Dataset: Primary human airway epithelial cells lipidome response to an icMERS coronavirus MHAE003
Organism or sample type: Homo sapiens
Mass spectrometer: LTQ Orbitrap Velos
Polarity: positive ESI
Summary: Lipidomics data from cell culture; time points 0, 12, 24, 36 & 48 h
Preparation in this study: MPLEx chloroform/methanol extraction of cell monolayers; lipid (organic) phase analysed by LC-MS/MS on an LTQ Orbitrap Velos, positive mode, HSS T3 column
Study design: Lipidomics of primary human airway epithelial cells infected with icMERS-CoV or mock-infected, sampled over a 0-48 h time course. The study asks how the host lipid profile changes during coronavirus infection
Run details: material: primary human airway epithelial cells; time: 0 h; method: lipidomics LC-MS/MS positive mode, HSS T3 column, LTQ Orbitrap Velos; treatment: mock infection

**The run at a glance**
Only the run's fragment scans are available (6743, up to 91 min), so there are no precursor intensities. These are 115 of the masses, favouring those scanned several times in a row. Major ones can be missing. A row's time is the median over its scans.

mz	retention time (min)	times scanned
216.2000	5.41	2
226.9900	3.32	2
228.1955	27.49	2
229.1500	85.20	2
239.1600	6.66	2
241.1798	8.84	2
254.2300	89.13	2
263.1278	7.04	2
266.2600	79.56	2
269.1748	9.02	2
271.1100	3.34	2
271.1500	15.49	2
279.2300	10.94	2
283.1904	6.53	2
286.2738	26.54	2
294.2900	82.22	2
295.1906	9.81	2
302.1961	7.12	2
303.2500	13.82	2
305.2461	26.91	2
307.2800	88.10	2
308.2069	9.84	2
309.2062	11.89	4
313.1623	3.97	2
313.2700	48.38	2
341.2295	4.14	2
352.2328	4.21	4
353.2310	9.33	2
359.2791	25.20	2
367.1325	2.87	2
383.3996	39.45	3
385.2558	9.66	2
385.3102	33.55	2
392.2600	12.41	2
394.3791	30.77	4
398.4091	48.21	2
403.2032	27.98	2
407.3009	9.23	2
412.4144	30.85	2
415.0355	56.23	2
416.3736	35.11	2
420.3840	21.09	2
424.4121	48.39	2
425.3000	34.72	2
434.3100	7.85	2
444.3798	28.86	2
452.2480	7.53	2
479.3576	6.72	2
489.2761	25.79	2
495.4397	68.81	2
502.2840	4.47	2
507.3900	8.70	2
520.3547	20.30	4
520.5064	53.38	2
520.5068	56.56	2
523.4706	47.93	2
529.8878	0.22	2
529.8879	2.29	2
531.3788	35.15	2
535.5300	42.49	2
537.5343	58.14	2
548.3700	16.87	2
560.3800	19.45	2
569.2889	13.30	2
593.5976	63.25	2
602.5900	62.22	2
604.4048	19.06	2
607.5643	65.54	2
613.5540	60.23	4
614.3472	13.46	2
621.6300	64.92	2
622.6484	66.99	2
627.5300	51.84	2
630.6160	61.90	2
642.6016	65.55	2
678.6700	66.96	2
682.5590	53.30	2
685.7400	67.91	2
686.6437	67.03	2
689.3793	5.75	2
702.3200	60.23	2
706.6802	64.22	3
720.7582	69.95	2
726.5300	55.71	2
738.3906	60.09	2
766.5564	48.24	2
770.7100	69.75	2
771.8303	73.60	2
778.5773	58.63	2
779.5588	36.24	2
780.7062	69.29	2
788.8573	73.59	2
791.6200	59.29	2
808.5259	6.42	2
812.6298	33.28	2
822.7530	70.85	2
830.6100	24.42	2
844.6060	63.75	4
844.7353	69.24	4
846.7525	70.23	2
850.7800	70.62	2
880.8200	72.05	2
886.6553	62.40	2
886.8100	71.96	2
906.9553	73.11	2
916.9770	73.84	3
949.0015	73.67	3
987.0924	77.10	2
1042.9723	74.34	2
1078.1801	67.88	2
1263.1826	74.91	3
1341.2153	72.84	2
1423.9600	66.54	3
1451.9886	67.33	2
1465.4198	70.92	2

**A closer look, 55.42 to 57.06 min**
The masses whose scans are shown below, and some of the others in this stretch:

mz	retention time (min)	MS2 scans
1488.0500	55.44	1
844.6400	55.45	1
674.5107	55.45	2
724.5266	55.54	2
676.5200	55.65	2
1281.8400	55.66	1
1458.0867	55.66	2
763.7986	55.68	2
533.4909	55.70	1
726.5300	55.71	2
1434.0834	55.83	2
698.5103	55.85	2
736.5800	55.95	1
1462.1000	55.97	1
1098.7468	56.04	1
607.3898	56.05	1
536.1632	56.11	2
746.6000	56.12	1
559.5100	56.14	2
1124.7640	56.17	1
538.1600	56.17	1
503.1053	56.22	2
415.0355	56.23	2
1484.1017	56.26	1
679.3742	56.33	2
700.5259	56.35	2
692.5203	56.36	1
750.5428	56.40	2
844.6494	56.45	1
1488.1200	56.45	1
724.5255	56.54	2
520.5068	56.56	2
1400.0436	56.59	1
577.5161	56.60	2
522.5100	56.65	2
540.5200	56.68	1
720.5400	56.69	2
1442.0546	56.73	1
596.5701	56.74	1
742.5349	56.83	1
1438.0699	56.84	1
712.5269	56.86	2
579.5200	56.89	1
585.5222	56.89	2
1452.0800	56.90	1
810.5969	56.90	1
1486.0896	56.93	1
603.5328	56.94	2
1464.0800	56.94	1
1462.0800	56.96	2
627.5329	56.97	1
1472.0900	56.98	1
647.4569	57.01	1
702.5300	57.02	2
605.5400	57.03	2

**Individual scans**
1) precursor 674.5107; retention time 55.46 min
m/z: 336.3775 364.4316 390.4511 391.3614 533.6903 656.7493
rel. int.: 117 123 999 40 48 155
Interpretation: Best ion formula, uncertain: C37H73NO7P+.

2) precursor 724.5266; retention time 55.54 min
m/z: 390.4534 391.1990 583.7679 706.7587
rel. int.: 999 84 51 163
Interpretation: The ion is C41H75NO7P+. A better scan would help confirm this. Some main peaks are unassigned, so the spectrum may be mixed.

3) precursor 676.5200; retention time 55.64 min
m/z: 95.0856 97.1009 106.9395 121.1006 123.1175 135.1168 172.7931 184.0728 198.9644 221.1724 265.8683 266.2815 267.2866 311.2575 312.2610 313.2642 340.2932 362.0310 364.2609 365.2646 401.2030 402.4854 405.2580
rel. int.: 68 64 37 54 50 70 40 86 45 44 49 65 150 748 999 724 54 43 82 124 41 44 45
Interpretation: By mass alone: 135.1168 C10H15+, 123.1175 C9H15+, 121.1006 C9H13+, 97.1009 C7H13+, 95.0856 C7H11+.

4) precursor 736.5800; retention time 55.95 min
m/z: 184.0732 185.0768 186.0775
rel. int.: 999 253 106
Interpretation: Tentatively the lipid PC O-32:0;O (C40H82NO8P, [M+H]+).
Peak formulas, by exact mass: 184.0732 C5H15NO4P+

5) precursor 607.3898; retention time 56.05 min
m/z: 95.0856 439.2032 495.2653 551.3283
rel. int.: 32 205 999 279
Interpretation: Ion C38H56O4P+, likely [M+H]+ of C38H55O4P; structure open. Class: Organic phosphoric acids and derivatives.
Possible structures for C38H55O4P [M+H]+ (probability): CC(C)(C)c1ccc(OP(=O)(Oc2ccc(C(C)(C)C)cc2C(C)(C)C)Oc2ccc(C(C)(C)C)cc2C(C)(C)C)cc1 (in silico) (0.16) | (2-tert-butylphenyl) bis(2,4-ditert-butylphenyl) phosphate, CC(C)(C)c1ccc(OP(=O)(Oc2ccccc2C(C)(C)C)Oc2ccc(C(C)(C)C)cc2C(C)(C)C)c(C(C)(C)C)c1 (0.04) | other (0.80)
Peak formulas, by exact mass: 439.2032 C26H32O4P+ | 495.2653 C30H40O4P+ | 551.3283 C34H48O4P+

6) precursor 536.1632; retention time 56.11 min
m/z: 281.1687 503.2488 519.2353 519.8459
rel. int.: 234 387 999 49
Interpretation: Reads as siloxane background ion. A better scan would help confirm this.

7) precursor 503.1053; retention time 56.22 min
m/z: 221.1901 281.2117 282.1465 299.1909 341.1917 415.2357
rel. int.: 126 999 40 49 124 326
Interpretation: Reads as siloxane background ion. A better scan would help confirm this.

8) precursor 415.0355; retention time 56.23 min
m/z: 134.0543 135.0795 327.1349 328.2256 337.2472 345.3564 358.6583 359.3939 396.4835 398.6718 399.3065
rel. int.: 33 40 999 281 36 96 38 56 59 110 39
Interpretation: Reads as inorganic or metal-containing ion. A better scan would help confirm this.

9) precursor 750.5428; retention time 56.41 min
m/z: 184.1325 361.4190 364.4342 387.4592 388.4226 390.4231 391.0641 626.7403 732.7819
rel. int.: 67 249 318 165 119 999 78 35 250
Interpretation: The ion is C43H77NO7P+. A better scan would help confirm this. Some main peaks are unassigned, so the spectrum may be mixed.

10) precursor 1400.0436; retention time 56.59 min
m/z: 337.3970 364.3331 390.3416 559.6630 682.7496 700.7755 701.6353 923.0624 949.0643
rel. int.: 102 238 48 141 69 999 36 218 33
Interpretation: The ion is C78H149N2O14P2+. This ion alone may not settle the call. Some main peaks are unassigned, so the spectrum may be mixed.

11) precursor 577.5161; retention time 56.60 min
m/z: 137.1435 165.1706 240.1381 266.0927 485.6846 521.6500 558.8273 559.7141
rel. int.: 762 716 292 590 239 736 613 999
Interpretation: The ion is C37H69O4+. A better scan would help confirm this.

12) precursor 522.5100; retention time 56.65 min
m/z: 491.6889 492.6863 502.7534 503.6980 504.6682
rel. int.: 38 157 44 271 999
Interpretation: Reads as inorganic or metal-containing ion.

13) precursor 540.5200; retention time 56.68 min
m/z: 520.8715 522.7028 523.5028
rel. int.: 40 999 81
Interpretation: Reads as inorganic or metal-containing ion.

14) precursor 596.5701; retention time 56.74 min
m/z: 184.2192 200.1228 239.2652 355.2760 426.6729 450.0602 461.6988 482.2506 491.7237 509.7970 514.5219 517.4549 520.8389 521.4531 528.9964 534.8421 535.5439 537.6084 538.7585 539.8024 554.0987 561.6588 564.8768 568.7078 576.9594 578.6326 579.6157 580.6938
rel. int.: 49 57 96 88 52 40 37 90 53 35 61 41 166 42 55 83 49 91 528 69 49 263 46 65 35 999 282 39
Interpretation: Reads as inorganic or metal-containing ion.

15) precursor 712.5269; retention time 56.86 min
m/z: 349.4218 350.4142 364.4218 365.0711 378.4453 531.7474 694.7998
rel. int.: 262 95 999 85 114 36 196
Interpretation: Best ion formula, uncertain: C40H75NO7P+. Some main peaks are unassigned, so the spectrum may be mixed.

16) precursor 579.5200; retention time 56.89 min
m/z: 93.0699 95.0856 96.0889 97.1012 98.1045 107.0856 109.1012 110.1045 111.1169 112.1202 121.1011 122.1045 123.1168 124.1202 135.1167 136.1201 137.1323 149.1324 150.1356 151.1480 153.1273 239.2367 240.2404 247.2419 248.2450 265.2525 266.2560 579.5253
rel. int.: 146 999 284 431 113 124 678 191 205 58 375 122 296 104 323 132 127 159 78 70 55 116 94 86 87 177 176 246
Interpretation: By mass alone: 151.1480 C11H19+, 149.1324 C11H17+, 137.1323 C10H17+, 135.1167 C10H15+, 123.1168 C9H15+, 121.1011 C9H13+, 111.1169 C8H15+, 109.1012 C8H13+, 107.0856 C8H11+, 97.1012 C7H13+, 95.0856 C7H11+, 93.0699 C7H9+.

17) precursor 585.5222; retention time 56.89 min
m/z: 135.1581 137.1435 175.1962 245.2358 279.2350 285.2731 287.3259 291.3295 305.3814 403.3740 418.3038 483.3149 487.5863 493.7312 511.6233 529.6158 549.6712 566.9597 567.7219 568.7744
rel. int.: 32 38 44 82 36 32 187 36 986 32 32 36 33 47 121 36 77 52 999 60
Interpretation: Best ion formula, uncertain: C39H69O3+. This ion alone may not settle the call. Some main peaks are unassigned, so the spectrum may be mixed.

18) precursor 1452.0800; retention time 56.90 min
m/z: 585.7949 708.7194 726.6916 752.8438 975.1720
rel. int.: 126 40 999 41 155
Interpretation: Best ion formula, uncertain: C82H153N2O14P2+. This ion alone may not settle the call. Some main peaks are unassigned, so the spectrum may be mixed.

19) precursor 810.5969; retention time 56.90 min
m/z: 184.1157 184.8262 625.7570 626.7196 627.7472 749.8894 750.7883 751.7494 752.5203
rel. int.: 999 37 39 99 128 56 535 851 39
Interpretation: Best ion formula, uncertain: C46H85NO8P+. Some main peaks are unassigned, so the spectrum may be mixed.

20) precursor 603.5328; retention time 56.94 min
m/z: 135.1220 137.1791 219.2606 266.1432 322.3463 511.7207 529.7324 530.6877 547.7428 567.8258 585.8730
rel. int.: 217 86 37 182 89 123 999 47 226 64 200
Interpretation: Best ion formula, uncertain: C39H71O4+.

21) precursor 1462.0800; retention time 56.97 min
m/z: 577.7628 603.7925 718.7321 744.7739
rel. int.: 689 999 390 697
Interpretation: Best ion formula, uncertain: C78H156N2NaO16P2+. This ion alone may not settle the call. Some main peaks are unassigned, so the spectrum may be mixed.

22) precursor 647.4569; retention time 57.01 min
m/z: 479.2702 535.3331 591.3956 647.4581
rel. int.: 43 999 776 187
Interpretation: Likely Irgafos 168, CC(C)(C)c1ccc(OP(Oc2ccc(C(C)(C)C)cc2C(C)(C)C)Oc2ccc(C(C)(C)C)cc2C(C)(C)C)c(C(C)(C)C)c1 (C42H63O3P, [M+H]+). Class: Benzene and substituted derivatives.
Possible structures for C42H63O3P [M+H]+ (probability): Irgafos 168, CC(C)(C)c1ccc(OP(Oc2ccc(C(C)(C)C)cc2C(C)(C)C)Oc2ccc(C(C)(C)C)cc2C(C)(C)C)c(C(C)(C)C)c1 (0.83) | other (0.17)
Peak formulas, by exact mass: 479.2702 C30H40O3P+ | 535.3331 C34H48O3P+ | 591.3956 C38H56O3P+ | 647.4581 C42H64O3P+ precursor

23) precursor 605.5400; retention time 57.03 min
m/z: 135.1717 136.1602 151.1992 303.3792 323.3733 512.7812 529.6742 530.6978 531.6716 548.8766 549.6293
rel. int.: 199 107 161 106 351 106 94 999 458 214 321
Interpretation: Reads as inorganic or metal-containing ion.

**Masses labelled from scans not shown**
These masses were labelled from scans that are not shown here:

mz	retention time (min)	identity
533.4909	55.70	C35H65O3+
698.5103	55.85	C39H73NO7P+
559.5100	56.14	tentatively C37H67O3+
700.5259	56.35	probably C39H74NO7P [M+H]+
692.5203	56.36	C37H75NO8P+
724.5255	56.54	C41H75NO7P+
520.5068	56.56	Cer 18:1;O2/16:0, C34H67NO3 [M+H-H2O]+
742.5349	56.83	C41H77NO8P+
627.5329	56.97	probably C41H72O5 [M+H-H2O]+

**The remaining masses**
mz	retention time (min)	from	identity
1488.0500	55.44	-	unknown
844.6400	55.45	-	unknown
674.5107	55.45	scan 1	tentatively C37H73NO7P+
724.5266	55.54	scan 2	probably C41H75NO7P+ (the spectrum may be mixed)
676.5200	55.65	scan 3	unknown
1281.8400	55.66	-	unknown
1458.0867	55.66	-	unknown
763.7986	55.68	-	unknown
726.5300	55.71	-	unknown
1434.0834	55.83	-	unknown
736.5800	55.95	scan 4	tentatively PC O-32:0;O, C40H82NO8P [M+H]+
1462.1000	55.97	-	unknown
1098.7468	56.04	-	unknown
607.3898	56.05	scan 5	probably C38H55O4P [M+H]+
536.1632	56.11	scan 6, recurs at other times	probably a siloxane background ion (perhaps background, or a peak's tail)
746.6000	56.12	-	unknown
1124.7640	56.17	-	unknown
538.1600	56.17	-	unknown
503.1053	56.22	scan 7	probably a siloxane background ion
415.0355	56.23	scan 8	probably an inorganic or metal-containing ion
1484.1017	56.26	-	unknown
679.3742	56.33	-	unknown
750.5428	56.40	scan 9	probably C43H77NO7P+ (the spectrum may be mixed)
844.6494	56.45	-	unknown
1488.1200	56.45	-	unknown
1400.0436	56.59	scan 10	probably C78H149N2O14P2+ (the spectrum may be mixed)
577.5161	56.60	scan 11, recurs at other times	probably C37H69O4+ (perhaps background, or a peak's tail)
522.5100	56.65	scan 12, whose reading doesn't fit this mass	unknown
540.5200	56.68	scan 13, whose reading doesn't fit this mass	unknown
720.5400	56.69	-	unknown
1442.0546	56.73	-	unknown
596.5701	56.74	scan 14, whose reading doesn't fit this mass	unknown
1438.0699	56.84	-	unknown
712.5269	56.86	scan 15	tentatively C40H75NO7P+ (the spectrum may be mixed)
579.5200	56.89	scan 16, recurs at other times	unknown (perhaps background, or a peak's tail)
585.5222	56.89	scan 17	tentatively C39H69O3+ (the spectrum may be mixed)
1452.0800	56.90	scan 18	tentatively C82H153N2O14P2+ (the spectrum may be mixed)
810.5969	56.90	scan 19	tentatively C46H85NO8P+ (the spectrum may be mixed)
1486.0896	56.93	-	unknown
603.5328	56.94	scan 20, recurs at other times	tentatively C39H71O4+ (perhaps background, or a peak's tail)
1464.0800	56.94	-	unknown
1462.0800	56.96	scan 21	tentatively C78H156N2NaO16P2+ (the spectrum may be mixed)
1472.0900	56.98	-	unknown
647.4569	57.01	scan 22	likely Irgafos 168, C42H63O3P [M+H]+, usually a lab contaminant
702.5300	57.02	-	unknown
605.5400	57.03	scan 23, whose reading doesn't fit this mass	unknown